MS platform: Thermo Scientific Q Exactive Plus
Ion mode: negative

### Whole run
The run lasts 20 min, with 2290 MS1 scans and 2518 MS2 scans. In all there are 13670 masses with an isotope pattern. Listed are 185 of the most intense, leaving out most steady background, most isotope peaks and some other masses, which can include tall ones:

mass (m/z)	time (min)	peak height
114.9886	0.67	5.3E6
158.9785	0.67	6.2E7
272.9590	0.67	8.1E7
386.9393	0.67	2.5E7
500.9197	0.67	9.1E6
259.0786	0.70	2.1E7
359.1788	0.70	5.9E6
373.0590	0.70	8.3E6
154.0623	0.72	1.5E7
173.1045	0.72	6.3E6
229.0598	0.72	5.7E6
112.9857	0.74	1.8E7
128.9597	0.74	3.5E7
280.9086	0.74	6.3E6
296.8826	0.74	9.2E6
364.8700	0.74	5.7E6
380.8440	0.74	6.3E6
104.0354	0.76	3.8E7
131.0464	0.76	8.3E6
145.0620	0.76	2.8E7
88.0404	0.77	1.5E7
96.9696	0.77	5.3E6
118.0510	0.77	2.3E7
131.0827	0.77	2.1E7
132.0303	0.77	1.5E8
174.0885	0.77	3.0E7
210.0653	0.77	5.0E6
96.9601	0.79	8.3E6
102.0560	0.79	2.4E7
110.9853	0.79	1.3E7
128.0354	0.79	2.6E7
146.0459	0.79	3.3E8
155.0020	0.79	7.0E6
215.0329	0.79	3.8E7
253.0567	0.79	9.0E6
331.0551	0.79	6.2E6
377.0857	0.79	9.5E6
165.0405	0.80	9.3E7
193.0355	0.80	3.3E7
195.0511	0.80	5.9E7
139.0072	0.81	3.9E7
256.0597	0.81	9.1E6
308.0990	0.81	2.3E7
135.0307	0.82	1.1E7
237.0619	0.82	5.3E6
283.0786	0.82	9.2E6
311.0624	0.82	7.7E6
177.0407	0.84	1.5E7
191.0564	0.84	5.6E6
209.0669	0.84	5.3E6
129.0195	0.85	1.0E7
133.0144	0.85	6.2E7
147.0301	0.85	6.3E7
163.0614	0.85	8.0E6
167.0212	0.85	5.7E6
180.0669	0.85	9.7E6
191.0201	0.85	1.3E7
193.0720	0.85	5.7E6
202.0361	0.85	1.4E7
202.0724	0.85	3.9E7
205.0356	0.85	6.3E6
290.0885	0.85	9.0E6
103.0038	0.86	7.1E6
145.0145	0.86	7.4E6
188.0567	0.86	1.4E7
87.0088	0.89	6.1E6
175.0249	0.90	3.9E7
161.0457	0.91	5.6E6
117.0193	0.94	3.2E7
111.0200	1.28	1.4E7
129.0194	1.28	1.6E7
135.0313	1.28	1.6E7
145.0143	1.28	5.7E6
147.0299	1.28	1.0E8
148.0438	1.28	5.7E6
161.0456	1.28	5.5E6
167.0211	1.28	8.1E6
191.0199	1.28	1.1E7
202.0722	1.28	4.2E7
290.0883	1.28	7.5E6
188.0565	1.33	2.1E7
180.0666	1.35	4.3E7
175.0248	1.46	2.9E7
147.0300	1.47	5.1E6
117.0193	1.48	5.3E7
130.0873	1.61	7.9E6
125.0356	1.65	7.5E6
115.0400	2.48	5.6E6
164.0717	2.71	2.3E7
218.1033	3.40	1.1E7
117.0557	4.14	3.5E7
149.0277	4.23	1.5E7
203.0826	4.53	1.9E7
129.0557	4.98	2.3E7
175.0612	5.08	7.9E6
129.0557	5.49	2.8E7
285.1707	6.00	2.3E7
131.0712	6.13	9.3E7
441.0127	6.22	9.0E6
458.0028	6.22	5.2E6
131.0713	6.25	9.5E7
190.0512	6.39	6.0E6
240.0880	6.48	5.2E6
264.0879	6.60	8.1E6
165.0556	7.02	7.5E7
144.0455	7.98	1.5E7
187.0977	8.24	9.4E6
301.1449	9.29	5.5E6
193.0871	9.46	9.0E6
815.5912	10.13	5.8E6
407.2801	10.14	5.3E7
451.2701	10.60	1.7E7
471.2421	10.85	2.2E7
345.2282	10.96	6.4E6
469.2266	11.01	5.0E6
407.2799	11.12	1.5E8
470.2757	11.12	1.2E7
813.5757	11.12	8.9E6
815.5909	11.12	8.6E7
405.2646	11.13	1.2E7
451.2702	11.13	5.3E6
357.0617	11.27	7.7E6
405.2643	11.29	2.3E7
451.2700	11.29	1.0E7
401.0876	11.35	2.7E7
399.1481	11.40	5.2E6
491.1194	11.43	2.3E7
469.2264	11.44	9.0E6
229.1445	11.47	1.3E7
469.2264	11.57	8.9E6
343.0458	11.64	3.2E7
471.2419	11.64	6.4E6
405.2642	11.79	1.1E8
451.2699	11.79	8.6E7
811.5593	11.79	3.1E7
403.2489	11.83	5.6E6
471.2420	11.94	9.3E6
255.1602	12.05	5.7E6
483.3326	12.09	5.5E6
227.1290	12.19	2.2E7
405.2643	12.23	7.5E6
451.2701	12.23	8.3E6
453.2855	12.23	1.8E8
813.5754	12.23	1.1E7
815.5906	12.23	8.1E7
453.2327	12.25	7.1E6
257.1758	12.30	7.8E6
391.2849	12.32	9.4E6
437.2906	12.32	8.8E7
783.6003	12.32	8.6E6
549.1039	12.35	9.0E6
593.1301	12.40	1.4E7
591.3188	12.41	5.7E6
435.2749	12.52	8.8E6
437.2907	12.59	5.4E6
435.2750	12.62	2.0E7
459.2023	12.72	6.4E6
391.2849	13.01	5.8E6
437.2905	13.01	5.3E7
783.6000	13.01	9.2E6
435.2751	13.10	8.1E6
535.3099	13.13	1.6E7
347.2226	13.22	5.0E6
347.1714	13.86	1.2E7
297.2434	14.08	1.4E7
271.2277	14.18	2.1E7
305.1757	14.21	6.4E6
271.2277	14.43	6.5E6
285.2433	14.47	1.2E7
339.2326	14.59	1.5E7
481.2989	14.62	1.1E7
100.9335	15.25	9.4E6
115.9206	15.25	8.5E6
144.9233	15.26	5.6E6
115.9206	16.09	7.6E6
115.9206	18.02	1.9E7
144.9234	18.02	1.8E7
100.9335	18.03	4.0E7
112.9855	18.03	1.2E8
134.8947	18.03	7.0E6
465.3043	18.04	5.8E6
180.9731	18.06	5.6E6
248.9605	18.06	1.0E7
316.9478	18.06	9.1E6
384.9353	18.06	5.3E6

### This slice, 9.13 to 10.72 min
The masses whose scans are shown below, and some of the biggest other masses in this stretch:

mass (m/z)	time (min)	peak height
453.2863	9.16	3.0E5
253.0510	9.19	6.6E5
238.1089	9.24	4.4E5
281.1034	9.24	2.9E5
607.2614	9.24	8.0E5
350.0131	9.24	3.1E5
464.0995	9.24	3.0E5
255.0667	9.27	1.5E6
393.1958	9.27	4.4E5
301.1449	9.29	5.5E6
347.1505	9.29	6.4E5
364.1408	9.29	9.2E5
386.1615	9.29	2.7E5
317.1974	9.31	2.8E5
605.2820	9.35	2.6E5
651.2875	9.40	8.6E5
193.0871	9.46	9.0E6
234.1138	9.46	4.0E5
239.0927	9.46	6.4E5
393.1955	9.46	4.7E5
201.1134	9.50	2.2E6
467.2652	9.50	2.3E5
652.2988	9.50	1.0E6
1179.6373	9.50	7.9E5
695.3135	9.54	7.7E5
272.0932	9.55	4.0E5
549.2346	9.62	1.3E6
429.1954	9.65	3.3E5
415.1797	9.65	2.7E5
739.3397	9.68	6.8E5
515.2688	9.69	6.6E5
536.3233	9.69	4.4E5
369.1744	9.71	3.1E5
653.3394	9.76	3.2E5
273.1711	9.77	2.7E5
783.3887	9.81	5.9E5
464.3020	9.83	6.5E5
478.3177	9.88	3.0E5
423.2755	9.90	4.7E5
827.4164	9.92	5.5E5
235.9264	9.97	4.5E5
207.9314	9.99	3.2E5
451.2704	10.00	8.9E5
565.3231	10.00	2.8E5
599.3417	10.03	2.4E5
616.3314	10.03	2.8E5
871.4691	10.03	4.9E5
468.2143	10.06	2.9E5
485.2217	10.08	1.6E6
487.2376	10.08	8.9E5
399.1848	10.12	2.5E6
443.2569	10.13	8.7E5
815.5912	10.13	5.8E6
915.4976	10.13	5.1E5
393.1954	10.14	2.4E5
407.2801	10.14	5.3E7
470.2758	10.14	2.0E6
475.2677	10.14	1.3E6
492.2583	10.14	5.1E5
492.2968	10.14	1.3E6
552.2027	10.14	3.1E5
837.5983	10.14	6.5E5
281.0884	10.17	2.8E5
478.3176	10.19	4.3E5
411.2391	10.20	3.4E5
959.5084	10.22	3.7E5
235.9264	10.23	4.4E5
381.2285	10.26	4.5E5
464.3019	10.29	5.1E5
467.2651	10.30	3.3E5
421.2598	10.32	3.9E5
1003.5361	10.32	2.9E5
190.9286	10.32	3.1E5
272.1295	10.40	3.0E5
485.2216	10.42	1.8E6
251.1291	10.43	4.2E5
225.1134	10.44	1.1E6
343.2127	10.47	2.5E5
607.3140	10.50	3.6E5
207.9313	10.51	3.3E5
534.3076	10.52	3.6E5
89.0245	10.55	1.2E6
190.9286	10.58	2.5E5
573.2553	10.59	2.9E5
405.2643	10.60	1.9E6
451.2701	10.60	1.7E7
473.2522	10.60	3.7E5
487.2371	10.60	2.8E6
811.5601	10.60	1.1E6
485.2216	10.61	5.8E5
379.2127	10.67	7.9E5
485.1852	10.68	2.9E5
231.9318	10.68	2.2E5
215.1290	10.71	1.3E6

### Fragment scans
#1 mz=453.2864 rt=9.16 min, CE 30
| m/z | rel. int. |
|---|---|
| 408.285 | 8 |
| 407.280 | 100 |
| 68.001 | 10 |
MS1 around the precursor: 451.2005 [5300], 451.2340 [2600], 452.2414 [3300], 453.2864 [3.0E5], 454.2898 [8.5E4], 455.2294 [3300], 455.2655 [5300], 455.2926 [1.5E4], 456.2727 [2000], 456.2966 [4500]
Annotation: Composition C25H41O7-; not identified further. Confidence 0.99. Likely class: Steroids and steroid derivatives.
Peak assignments: m/z 407.280 C24H39O5- (CH2O2 lost)

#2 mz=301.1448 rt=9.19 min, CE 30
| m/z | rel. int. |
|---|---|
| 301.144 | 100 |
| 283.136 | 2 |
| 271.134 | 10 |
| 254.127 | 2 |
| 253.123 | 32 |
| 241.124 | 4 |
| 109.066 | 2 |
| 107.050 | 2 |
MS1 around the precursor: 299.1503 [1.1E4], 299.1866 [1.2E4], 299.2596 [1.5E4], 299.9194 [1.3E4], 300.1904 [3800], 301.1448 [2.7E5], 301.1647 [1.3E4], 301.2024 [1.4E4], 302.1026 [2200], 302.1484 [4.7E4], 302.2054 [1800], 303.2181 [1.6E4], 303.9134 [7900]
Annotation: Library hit: Enterodiol; C18H22O4; [M-H]-; OCC(Cc1cccc(O)c1)C(CO)Cc1cccc(O)c1. (Lignans, neolignans and related compounds > Dibenzylbutane lignans).
Peak assignments: m/z 107.050 C7H7O- (piece *Cc1cccc(O)c1); m/z 109.066 C7H9O-; m/z 253.123 C17H17O2- (CH4O2 lost); m/z 271.134 C17H19O3- (CH2O lost); m/z 301.144 C18H21O4- precursor

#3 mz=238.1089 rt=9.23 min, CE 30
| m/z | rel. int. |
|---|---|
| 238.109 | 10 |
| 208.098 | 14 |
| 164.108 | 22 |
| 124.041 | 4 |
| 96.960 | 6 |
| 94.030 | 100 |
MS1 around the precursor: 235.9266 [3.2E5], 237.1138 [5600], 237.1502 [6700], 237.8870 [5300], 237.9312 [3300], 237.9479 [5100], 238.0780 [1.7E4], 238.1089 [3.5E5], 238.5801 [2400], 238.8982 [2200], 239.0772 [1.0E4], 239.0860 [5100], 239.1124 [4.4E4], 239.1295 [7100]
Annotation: Ion C12H16NO4-, likely [M-H]- of C12H17NO4; structure open. Confidence 0.99.
Chance of each structure for C12H17NO4 [M-H]-: 1-(5-carboxypentyl)pyrraline, O=Cc1ccc(CO)n1CCCCCC(=O)O: 0.17; 2-[2-formyl-5-(hydroxymethyl)pyrrol-1-yl]hexanoic acid, CCCCC(C(=O)O)n1c(C=O)ccc1CO: 0.06; CC(C)CC(C(=O)O)n1c(C=O)ccc1CO (in silico): 0.05; not listed: 0.72
Peak assignments: m/z 94.030 C5H4NO-; m/z 124.041 C6H6NO2-; m/z 164.108 C10H14NO- (C2H2O3 lost); m/z 208.098 C11H14NO3- (CH2O lost); m/z 238.109 C12H16NO4- precursor

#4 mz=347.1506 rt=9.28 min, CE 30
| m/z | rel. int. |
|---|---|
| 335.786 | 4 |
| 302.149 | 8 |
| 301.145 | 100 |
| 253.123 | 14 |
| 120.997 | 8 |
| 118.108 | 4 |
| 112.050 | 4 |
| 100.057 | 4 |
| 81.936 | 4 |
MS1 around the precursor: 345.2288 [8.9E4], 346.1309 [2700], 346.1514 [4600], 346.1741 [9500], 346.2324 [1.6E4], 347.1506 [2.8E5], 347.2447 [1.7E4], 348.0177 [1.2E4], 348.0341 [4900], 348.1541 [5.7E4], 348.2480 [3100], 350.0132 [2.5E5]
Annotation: Elutes with scan 2, and together they fit one molecule, C18H22O4, as [M-H]- there and [M+HCOO]- here. The ion is then C19H23O6-.
Peak assignments: m/z 253.123 C17H17O2- (C2H6O4 lost); m/z 301.145 C18H21O4- (CH2O2 lost)

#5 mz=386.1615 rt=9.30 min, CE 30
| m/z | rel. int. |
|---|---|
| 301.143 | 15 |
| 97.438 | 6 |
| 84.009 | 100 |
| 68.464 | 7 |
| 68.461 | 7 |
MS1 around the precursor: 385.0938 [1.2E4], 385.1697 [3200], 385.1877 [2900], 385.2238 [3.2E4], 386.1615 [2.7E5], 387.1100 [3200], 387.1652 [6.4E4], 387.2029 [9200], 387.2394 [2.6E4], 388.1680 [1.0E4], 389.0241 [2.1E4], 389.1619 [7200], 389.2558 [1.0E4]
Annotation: Ion C21H24NO6-, likely [M-H]- of C21H25NO6; structure open. Confidence 0.71. Likely class: Benzene and substituted derivatives.
Peak assignments: m/z 84.009 C3H2NO2-; m/z 301.143 C18H21O4- (C3H3NO2 lost)

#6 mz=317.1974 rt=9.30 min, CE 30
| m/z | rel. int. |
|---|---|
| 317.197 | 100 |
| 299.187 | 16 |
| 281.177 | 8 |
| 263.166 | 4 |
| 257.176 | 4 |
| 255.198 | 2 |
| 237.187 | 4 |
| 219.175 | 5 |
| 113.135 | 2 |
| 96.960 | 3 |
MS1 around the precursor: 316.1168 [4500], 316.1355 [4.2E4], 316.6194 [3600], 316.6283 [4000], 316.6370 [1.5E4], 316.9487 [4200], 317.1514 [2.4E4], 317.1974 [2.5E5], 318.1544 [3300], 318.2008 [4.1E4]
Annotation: Composition C16H29O6-; not identified further. Confidence 1.00. Likely class: Fatty Acyls.
Peak assignments: m/z 219.175 C15H23O-; m/z 237.187 C15H25O2- (CH4O4 lost); m/z 257.176 C14H25O4- (C2H4O2 lost); m/z 263.166 C16H23O3- (3 H2O lost); m/z 299.187 C16H27O5- (H2O lost); m/z 317.197 C16H29O6- precursor

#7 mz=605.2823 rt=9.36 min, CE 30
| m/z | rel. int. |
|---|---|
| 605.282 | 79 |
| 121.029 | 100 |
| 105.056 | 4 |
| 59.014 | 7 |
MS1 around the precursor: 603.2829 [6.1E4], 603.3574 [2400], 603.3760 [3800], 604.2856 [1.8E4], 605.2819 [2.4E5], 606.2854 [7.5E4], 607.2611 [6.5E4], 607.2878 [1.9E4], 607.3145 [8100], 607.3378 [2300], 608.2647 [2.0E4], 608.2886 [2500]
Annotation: The ion is best explained as C28H45O14-.
Peak assignments: m/z 59.014 C2H3O2-; m/z 105.056 C4H9O3-; m/z 121.029 C7H5O2-; m/z 605.282 C28H45O14- precursor

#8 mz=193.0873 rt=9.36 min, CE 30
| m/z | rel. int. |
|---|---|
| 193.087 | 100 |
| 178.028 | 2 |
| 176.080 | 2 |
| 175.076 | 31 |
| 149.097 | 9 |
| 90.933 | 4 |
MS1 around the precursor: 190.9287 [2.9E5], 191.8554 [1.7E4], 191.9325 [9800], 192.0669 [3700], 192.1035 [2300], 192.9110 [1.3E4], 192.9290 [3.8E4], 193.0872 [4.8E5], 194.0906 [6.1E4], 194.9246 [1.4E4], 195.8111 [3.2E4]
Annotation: Ion C11H13O3-, likely [M-H]- of C11H14O3; structure open. Confidence 0.99.
Chance of each structure for C11H14O3 [M-H]-: 5-(3-hydroxyphenyl)pentanoic Acid, O=C(O)CCCCc1cccc(O)c1: 0.13; 5-(4-hydroxyphenyl) valeric acid, O=C(O)CCCCc1ccc(O)cc1: 0.13; 5-(2-hydroxyphenyl)pentanoic acid, O=C(O)CCCCc1ccccc1O: 0.04; not listed: 0.70
Peak assignments: m/z 149.097 C10H13O- (CO2 lost); m/z 175.076 C11H11O2- (H2O lost); m/z 193.087 C11H13O3- precursor

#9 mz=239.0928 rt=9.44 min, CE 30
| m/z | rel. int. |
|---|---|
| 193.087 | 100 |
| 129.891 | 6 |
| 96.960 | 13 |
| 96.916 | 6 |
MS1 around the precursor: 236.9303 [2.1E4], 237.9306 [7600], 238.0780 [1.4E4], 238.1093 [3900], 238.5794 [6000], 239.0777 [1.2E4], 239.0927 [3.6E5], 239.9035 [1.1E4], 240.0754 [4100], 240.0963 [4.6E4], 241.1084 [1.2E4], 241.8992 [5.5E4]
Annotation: Comes out with scan 8, and the two masses fit one molecule, C11H14O3, as [M-H]- there and [M+HCOO]- here. So this ion is probably C12H15O5-.
Peak assignments: m/z 193.087 C11H13O3- (CH2O2 lost)

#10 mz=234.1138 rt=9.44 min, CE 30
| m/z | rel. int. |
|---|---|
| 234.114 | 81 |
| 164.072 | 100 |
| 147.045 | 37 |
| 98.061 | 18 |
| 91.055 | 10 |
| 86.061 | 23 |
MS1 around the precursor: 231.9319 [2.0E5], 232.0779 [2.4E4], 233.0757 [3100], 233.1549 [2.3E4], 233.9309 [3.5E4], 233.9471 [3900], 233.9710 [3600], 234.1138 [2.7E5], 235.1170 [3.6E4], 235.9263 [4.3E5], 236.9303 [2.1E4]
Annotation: Composition C13H16NO3-; not identified further. Confidence 1.00. Likely class: Carboxylic acids and derivatives.
Peak assignments: m/z 86.061 C4H8NO-; m/z 91.055 C7H7-; m/z 98.061 C5H8NO-; m/z 147.045 C9H7O2- (C4H9NO lost); m/z 164.072 C9H10NO2- (C4H6O lost); m/z 234.114 C13H16NO3- precursor

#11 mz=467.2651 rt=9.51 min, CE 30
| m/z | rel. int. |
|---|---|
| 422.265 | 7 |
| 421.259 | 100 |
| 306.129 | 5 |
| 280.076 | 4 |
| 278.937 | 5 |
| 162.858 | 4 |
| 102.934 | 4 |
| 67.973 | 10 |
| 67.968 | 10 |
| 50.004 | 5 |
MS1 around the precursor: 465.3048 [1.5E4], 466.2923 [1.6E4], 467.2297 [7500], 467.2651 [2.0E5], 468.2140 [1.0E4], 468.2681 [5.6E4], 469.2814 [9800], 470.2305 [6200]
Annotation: Composition C25H39O8-; not identified further. This scan alone may not settle the call. Confidence 0.94.
Peak assignments: m/z 421.259 C24H37O6- (CH2O2 lost)

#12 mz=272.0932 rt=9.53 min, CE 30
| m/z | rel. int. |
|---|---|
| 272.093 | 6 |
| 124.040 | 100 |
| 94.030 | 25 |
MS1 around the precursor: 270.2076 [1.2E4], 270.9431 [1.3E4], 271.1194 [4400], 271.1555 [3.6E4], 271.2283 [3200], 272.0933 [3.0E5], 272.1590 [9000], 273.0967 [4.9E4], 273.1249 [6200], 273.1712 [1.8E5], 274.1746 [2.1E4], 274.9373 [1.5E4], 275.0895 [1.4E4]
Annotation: Best ion formula, uncertain: C15H14NO4-. Confidence 0.56.
Peak assignments: m/z 94.030 C5H4NO-; m/z 124.040 C6H6NO2-; m/z 272.093 C15H14NO4- precursor

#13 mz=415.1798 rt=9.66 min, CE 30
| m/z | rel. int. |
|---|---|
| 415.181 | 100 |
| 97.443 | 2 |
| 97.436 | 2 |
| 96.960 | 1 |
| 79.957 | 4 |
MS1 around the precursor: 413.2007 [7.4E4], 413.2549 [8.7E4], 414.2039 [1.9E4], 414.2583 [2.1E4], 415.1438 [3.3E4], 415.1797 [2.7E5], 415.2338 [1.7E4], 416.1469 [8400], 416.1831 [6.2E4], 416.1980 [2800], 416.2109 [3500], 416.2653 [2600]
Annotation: Best ion formula, uncertain: C20H31O7S-. Another ion of the same compound would help confirm this. Confidence 0.73.
Peak assignments: m/z 96.960 HO4S-; m/z 415.181 C20H31O7S- precursor

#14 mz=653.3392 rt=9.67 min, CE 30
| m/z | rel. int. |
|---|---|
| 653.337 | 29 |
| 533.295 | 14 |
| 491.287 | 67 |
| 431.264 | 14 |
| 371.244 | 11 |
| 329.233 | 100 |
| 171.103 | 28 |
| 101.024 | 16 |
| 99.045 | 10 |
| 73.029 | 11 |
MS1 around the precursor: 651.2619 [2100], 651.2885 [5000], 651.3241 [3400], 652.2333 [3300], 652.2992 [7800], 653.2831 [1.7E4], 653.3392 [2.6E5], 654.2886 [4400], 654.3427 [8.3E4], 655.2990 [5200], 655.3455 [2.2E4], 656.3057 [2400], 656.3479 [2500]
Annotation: Composition C30H53O15-; not identified further. Confidence 0.98.
Peak assignments: m/z 73.029 C3H5O2-; m/z 99.045 C5H7O2-; m/z 101.024 C4H5O3-; m/z 171.103 C9H15O3-; m/z 329.233 C18H33O5-; m/z 371.244 C20H35O6-; m/z 431.264 C22H39O8-; m/z 491.287 C24H43O10-; m/z 533.295 C26H45O11-; m/z 653.337 C30H53O15- precursor

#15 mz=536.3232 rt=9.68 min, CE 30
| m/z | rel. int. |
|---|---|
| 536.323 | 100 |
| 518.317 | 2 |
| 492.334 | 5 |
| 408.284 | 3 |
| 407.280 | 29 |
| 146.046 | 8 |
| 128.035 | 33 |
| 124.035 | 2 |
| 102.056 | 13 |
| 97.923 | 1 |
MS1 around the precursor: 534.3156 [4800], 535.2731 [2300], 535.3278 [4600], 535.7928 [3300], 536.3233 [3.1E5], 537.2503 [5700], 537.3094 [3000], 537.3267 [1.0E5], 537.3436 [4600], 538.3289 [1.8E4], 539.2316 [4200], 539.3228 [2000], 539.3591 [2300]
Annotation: Composition C29H46NO8-; not identified further. Confidence 1.00. Likely class: Steroids and steroid derivatives.
Peak assignments: m/z 102.056 C4H8NO2-; m/z 128.035 C5H6NO3-; m/z 146.046 C5H8NO4-; m/z 407.280 C24H39O5-; m/z 536.323 C29H46NO8- precursor

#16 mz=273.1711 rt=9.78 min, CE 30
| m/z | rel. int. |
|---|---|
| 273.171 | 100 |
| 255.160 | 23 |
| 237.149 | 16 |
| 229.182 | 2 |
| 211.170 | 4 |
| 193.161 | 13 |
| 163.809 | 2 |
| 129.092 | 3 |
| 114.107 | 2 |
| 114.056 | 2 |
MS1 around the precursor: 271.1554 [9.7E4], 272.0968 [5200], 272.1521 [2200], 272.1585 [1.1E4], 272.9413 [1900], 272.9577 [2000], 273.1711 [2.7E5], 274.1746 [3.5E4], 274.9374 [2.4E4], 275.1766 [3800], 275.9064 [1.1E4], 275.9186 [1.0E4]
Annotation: Ion C14H25O5-, likely [M-H]- of C14H26O5; structure open. Confidence 0.97. Likely class: Fatty Acyls.
Chance of each structure for C14H26O5 [M-H]-: 7-hydroxytetradecanedioic acid, O=C(O)CCCCCCC(O)CCCCCC(=O)O: 0.28; 5-hydroxytetradecanedioic acid, O=C(O)CCCCCCCCC(O)CCCC(=O)O: 0.06; O=C(O)CCCCCCCC(O)CCCCC(=O)O (in silico): 0.03; not listed: 0.63
Peak assignments: m/z 129.092 C7H13O2-; m/z 193.161 C13H21O- (CH4O4 lost); m/z 211.170 C13H23O2- (CH2O3 lost); m/z 229.182 C13H25O3- (CO2 lost); m/z 237.149 C14H21O3- (2 H2O lost); m/z 255.160 C14H23O4- (H2O lost); m/z 273.171 C14H25O5- precursor

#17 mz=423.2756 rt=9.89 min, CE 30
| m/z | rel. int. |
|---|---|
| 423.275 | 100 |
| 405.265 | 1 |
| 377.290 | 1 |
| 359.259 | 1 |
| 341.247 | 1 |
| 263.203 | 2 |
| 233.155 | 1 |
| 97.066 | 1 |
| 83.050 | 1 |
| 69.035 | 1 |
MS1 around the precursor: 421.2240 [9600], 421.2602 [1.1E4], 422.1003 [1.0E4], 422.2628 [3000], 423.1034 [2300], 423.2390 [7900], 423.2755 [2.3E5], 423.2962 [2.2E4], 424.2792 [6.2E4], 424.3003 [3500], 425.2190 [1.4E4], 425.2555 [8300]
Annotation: Composition C24H39O6-; not identified further. Confidence 1.00. Likely class: Steroids and steroid derivatives.
Peak assignments: m/z 69.035 C4H5O-; m/z 83.050 C5H7O-; m/z 97.066 C6H9O-; m/z 233.155 C15H21O2-; m/z 341.247 C23H33O2-; m/z 359.259 C23H35O3- (CH2O2 + H2O lost); m/z 405.265 C24H37O5- (H2O lost); m/z 423.275 C24H39O6- precursor

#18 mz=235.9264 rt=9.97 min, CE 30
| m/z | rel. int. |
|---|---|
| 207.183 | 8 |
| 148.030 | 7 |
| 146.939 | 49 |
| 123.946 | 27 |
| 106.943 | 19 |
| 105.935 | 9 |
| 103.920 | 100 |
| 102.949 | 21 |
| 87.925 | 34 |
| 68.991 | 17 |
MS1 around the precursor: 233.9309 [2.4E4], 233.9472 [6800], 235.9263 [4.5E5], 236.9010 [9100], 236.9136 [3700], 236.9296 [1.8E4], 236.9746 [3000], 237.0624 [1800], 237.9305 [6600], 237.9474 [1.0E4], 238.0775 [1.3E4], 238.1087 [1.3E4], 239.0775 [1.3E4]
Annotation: Likely inorganic or metal-containing ion. Confidence 0.80.

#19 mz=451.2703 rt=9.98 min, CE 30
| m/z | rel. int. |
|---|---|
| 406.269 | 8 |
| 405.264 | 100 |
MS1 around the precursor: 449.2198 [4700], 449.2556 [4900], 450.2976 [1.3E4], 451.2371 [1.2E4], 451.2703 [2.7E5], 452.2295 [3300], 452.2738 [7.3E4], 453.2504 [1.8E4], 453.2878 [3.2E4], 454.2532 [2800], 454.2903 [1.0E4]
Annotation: Composition C25H39O7-; not identified further. Confidence 1.00.
Peak assignments: m/z 405.264 C24H37O5- (CH2O2 lost)

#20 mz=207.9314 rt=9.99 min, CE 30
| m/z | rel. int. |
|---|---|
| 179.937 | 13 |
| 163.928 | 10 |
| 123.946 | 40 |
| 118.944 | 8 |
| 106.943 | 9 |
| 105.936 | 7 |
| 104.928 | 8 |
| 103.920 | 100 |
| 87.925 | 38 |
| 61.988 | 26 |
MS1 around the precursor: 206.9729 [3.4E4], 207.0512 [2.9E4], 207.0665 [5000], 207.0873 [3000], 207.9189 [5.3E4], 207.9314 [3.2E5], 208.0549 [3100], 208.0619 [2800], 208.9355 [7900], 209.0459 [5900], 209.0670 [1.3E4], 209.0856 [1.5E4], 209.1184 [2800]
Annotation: Likely inorganic or metal-containing ion. Confidence 0.80.

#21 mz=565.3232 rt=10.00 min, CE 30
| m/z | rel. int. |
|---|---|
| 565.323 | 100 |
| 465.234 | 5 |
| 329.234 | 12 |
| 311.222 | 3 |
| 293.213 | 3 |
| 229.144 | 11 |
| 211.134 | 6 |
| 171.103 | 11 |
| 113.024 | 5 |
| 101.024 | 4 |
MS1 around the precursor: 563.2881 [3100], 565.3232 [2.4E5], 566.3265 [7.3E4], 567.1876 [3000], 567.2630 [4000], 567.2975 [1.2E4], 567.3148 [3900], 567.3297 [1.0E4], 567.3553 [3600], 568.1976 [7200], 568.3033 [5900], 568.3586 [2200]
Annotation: Composition C27H49O12-; not identified further. Confidence 0.99.
Peak assignments: m/z 101.024 C4H5O3-; m/z 113.024 C5H5O3-; m/z 171.103 C9H15O3-; m/z 211.134 C12H19O3-; m/z 229.144 C12H21O4-; m/z 293.213 C18H29O3-; m/z 311.222 C18H31O4-; m/z 329.234 C18H33O5-; m/z 465.234 C21H37O11-; m/z 565.323 C27H49O12- precursor

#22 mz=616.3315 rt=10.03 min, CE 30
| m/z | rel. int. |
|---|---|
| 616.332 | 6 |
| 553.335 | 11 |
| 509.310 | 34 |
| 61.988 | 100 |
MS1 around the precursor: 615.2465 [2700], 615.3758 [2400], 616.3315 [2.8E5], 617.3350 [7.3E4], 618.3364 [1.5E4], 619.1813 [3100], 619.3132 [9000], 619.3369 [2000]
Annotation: No confident formula. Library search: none.

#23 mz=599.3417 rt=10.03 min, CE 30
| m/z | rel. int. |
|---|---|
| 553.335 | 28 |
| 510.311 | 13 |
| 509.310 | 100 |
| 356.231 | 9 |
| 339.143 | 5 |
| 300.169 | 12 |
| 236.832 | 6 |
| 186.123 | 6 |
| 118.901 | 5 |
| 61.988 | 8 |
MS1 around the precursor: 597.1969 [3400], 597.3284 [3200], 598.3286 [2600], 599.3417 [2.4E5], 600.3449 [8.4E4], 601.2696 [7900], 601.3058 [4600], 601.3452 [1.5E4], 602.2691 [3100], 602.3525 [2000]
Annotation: Best ion formula, uncertain: C27H47N6O9-. Confidence 0.74.
Peak assignments: m/z 300.169 C14H24N2O5-•; m/z 339.143 C13H19N6O5-; m/z 356.231 C16H30N5O4-; m/z 509.310 C24H41N6O6- (C3H6O3 lost); m/z 553.335 C26H45N6O7- (CH2O2 lost)

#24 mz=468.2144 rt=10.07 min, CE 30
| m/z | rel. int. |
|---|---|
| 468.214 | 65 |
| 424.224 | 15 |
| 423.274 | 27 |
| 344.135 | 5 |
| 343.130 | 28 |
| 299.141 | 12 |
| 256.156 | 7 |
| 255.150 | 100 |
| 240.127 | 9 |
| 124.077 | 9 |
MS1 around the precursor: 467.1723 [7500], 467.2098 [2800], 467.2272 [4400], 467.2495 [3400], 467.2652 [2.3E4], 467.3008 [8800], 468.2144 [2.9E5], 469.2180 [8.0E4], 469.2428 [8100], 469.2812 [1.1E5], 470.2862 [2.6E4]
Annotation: Ion C25H30N3O6-, likely [M-H]- of C25H31N3O6; structure open. Confidence 0.96.
Peak assignments: m/z 124.077 C7H10NO-; m/z 255.150 C16H19N2O-; m/z 343.130 C18H19N2O5-; m/z 424.224 C24H30N3O4- (CO2 lost); m/z 468.214 C25H30N3O6- precursor

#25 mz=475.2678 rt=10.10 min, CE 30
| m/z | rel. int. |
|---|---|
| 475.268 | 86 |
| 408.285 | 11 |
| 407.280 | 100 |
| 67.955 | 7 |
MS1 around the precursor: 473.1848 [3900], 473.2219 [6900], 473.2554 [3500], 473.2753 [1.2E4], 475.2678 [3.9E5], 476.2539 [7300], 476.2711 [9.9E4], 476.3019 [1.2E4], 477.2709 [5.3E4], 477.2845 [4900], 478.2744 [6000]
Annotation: Composition C25H40NaO7-; not identified further. Another ion of the same compound would help confirm this. Confidence 0.97.
Peak assignments: m/z 407.280 C24H39O5- (CHNaO2 lost); m/z 475.268 C25H40NaO7- precursor

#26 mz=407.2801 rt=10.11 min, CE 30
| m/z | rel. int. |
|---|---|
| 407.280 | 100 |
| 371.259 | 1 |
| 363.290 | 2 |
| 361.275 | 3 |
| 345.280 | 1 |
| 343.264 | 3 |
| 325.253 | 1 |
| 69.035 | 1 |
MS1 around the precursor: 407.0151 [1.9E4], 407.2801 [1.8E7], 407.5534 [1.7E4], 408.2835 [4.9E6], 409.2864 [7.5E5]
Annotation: Composition C24H39O5-; not identified further. Confidence 1.00. Likely class: Steroids and steroid derivatives.
Peak assignments: m/z 69.035 C4H5O-; m/z 325.253 C23H33O-; m/z 343.264 C23H35O2- (CH2O2 + H2O lost); m/z 345.280 C23H37O2- (CH2O3 lost); m/z 361.275 C23H37O3- (CH2O2 lost); m/z 363.290 C23H39O3- (CO2 lost); m/z 371.259 C24H35O3- (2 H2O lost); m/z 407.280 C24H39O5- precursor

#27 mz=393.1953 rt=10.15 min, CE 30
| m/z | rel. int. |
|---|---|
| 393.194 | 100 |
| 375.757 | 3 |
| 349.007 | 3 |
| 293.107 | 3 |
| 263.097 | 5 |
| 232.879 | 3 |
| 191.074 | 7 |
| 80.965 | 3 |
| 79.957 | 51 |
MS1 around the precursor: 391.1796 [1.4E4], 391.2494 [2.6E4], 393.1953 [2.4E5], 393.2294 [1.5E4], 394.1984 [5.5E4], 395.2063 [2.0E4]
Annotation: Ion C18H33O7S-, likely [M-H]- of C18H34O7S; structure open. Confidence 0.80.
Peak assignments: m/z 80.965 HO3S-; m/z 191.074 C8H15O3S-; m/z 263.097 C11H19O5S-; m/z 293.107 C12H21O6S-; m/z 393.194 C18H33O7S- precursor

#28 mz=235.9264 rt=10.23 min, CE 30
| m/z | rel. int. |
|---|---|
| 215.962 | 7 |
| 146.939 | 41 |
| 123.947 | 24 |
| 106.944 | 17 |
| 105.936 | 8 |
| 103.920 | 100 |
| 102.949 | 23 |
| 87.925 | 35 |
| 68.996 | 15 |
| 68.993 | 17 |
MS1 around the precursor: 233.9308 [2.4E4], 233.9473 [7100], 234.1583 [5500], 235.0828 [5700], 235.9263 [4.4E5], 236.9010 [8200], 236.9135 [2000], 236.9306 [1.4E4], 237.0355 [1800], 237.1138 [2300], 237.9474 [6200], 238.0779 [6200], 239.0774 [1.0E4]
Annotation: Likely inorganic or metal-containing ion. Confidence 0.80.

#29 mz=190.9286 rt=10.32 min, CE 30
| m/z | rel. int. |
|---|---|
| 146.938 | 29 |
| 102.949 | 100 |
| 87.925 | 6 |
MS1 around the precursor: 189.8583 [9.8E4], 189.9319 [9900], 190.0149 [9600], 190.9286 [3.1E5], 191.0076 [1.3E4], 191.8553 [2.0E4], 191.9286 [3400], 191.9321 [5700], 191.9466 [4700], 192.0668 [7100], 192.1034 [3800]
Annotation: Likely inorganic or metal-containing ion. Confidence 0.80.

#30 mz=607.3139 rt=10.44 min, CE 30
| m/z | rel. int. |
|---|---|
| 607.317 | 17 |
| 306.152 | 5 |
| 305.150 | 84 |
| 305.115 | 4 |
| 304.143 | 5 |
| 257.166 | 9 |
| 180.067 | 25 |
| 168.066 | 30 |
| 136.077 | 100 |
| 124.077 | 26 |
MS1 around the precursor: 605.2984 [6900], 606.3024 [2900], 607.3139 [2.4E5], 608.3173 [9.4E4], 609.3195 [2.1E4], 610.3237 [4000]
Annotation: Ion C33H43N4O7-, likely [M-H]- of C33H44N4O7; structure open. Confidence 0.86. Likely class: Tetrapyrroles and derivatives.
Peak assignments: m/z 124.077 C7H10NO-; m/z 136.077 C8H10NO-; m/z 168.066 C8H10NO3-; m/z 180.067 C9H10NO3-; m/z 257.166 C16H21N2O-; m/z 305.150 C16H21N2O4-; m/z 607.317 C33H43N4O7- precursor

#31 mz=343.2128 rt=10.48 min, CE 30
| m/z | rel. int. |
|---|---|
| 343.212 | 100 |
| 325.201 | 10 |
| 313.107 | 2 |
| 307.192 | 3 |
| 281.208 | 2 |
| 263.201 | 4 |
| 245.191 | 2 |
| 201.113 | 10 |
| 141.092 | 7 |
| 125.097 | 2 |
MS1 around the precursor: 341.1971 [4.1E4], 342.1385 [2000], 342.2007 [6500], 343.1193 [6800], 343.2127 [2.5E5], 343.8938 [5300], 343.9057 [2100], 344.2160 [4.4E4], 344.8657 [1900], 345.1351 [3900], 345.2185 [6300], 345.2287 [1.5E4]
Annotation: Tentatively the lipid FA 18:2;O4 (C18H32O6, [M-H]-). Confidence 0.61.
Peak assignments: m/z 125.097 C8H13O-; m/z 141.092 C8H13O2-; m/z 201.113 C10H17O4-; m/z 245.191 C17H25O-; m/z 263.201 C17H27O2- (CH4O4 lost); m/z 307.192 C18H27O4- (2 H2O lost); m/z 325.201 C18H29O5- (H2O lost); m/z 343.212 C18H31O6- precursor

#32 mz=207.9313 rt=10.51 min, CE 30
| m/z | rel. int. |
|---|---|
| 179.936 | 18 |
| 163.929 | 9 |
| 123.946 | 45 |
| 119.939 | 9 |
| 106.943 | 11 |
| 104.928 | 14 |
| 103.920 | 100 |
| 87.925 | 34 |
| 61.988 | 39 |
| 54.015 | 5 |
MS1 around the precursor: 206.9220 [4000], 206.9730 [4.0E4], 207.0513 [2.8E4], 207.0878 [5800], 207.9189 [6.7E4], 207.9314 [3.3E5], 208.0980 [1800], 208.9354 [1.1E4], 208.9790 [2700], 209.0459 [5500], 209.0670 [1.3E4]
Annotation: Likely inorganic or metal-containing ion. Confidence 0.80.

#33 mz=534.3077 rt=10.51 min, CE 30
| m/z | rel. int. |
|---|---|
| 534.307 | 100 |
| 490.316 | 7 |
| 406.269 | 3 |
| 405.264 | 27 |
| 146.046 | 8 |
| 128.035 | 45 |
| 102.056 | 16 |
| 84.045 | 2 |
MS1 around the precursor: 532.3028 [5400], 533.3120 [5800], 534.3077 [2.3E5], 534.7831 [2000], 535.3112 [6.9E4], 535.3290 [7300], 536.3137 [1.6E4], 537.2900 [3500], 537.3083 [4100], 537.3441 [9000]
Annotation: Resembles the [M-H]- spectrum of Glu-CA (CC(CCC(=O)NC(CCC(=O)O)C(=O)O)C1CCC2C3C(O)CC4CC(O)CCC4(C)C3CC(O)C12C, m/z 536.3229); the precursor differs by -H2. Ion C29H44NO8-, neutral C29H45NO8. Probably two fewer hydrogens (one more ring or double bond); the site is not known. The scaffold is a hypothesis.
Peak assignments: m/z 84.045 C4H6NO-; m/z 102.056 C4H8NO2-; m/z 128.035 C5H6NO3-; m/z 146.046 C5H8NO4-; m/z 405.264 C24H37O5-; m/z 490.316 C28H44NO6- (CO2 lost); m/z 534.307 C29H44NO8- precursor

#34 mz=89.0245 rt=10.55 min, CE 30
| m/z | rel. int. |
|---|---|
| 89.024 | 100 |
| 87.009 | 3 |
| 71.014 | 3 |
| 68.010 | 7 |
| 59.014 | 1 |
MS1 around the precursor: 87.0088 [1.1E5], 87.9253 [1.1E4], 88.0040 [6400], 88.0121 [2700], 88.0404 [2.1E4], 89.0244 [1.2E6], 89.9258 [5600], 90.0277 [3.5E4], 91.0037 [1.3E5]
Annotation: Ion C3H5O3-, likely [M-H]- of C3H6O3; structure open.

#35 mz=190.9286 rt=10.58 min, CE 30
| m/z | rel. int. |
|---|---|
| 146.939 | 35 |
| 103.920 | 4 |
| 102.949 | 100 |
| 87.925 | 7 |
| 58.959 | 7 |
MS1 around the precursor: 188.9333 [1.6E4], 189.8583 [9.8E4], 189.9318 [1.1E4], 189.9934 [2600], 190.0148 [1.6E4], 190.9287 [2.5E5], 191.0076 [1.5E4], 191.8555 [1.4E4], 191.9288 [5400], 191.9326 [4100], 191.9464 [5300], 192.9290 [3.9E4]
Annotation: Likely inorganic or metal-containing ion. Confidence 0.80.

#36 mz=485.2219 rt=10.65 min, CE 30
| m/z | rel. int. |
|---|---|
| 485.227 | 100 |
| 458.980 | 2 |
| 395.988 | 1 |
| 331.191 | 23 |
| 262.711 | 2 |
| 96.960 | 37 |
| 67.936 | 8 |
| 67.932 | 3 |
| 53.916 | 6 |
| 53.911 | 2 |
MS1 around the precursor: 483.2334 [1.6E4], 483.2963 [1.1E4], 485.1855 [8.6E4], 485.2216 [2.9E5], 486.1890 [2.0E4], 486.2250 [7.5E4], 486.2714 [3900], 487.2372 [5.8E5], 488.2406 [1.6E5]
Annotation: Candidate ion formulas, none certain: C24H37O8S- 0.53. If right, neutral C24H38O8S, [M-H]-. Under C24H37O8S-: assigned product ions: 331.191 C20H27O4-, 96.960 HO4S-. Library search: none.

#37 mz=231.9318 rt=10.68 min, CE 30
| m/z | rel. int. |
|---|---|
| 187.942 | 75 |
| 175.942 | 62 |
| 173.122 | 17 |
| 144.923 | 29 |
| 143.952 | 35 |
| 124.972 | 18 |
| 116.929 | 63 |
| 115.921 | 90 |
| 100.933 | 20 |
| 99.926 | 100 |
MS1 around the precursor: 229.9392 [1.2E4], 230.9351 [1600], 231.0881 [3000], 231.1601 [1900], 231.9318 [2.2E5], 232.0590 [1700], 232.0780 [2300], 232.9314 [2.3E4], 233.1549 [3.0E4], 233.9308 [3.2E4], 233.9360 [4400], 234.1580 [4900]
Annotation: Likely inorganic or metal-containing ion. Confidence 0.80.

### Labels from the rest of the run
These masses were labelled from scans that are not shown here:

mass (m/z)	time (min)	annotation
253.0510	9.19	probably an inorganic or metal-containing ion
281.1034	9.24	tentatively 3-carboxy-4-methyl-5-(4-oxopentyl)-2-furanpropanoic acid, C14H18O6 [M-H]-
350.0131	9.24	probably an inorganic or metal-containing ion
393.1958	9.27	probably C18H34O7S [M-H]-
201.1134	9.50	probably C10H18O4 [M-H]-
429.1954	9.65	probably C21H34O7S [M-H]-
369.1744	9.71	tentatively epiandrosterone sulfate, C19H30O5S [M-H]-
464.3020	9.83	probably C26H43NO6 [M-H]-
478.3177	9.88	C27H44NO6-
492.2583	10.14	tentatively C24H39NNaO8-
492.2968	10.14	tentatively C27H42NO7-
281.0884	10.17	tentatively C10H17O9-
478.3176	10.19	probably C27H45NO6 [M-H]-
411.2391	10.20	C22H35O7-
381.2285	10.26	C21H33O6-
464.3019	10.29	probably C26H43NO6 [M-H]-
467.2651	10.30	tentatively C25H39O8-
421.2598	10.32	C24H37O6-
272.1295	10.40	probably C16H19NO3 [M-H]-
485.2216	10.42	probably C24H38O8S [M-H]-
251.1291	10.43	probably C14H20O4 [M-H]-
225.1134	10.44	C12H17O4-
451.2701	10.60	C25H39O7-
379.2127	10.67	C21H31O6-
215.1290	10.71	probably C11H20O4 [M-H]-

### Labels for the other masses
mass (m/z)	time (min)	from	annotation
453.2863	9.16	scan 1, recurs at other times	C25H41O7- (perhaps background, or a peak's tail)
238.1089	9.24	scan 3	probably C12H17NO4 [M-H]-
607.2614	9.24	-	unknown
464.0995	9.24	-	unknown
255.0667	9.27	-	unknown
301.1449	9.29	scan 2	putatively Enterodiol, C18H22O4 [M-H]-
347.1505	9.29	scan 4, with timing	probably [M+HCOO]- of the molecule that gives 301.1449 (putatively Enterodiol)
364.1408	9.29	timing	probably [M+NO3]- of the molecule that gives 301.1449 (putatively Enterodiol)
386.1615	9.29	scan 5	probably C21H25NO6 [M-H]-
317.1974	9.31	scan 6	C16H29O6-
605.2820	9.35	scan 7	C28H45O14-
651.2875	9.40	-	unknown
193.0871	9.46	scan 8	probably C11H14O3 [M-H]-
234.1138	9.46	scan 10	C13H16NO3-
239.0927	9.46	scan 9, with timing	probably [M+HCOO]- of the molecule that gives 193.0871 (C11H14O3)
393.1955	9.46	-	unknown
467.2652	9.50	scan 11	probably C25H39O8-
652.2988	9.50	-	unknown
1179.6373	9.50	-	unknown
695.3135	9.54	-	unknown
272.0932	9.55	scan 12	tentatively C15H14NO4-
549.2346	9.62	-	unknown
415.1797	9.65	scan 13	tentatively C20H31O7S-
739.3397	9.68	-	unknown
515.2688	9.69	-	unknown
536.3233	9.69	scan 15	C29H46NO8-
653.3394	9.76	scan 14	C30H53O15-
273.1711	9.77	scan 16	probably C14H26O5 [M-H]-
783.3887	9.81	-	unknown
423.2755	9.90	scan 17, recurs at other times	C24H39O6- (perhaps background, or a peak's tail)
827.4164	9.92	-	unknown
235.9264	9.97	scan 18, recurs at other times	probably an inorganic or metal-containing ion (perhaps background, or a peak's tail)
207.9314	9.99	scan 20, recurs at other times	probably an inorganic or metal-containing ion (perhaps background, or a peak's tail)
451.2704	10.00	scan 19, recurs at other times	C25H39O7- (perhaps background, or a peak's tail)
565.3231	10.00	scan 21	C27H49O12-
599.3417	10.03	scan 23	tentatively C27H47N6O9-
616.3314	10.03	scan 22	unknown
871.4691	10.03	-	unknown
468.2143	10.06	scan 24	probably C25H31N3O6 [M-H]-
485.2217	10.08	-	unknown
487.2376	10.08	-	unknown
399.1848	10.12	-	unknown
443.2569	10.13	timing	probably [M+Cl]- of the molecule that gives 407.2801 (C24H40O5)
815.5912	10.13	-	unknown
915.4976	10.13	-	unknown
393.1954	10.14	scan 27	probably C18H34O7S [M-H]-
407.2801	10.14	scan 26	C24H39O5-, which with 443.2569, 470.2758 and 475.2677 fits [M-H]- of C24H40O5
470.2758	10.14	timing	probably [M+NO3]- of the molecule that gives 407.2801 (C24H40O5)
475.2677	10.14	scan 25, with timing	probably [M-H+HCOONa]- of the molecule that gives 407.2801 (C24H40O5)
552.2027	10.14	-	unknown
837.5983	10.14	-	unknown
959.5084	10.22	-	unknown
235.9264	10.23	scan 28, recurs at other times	probably an inorganic or metal-containing ion (perhaps background, or a peak's tail)
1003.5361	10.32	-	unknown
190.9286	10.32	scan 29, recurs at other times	probably an inorganic or metal-containing ion (perhaps background, or a peak's tail)
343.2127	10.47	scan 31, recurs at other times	tentatively FA 18:2;O4, C18H32O6 [M-H]- (perhaps background, or a peak's tail)
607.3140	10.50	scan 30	probably C33H44N4O7 [M-H]-
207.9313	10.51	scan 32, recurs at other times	probably an inorganic or metal-containing ion (perhaps background, or a peak's tail)
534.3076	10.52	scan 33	probably C29H45NO8 [M-H]-
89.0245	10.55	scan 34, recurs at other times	probably C3H6O3 [M-H]- (perhaps background, or a peak's tail)
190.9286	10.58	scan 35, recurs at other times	probably an inorganic or metal-containing ion (perhaps background, or a peak's tail)
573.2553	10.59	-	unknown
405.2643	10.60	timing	probably [M-H]- of the molecule that gives 451.2701 (C24H38O5)
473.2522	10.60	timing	probably [M-H+HCOONa]- of the molecule that gives 451.2701 (C24H38O5)
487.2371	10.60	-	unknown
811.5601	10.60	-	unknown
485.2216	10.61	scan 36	unknown
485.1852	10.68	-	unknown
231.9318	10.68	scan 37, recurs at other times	probably an inorganic or metal-containing ion (perhaps background, or a peak's tail)

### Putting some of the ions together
- At 9.29 min, 3 masses probably come from one molecule, putatively Enterodiol (C18H22O4): 301.1449 [M-H]-, 347.1505 [M+HCOO]- and 364.1408 [M+NO3]-.
- At 9.46 min, 2 masses probably come from one molecule, C11H14O3: 193.0871 [M-H]- and 239.0927 [M+HCOO]-.
- At 10.14 min, 4 masses probably come from one molecule, C24H40O5: 407.2801 [M-H]-, 443.2569 [M+Cl]-, 470.2758 [M+NO3]- and 475.2677 [M-H+HCOONa]-.
- At 10.60 min, 3 masses probably come from one molecule, C24H38O5: 451.2701 [M+HCOO]-, 405.2643 [M-H]- and 473.2522 [M-H+HCOONa]-.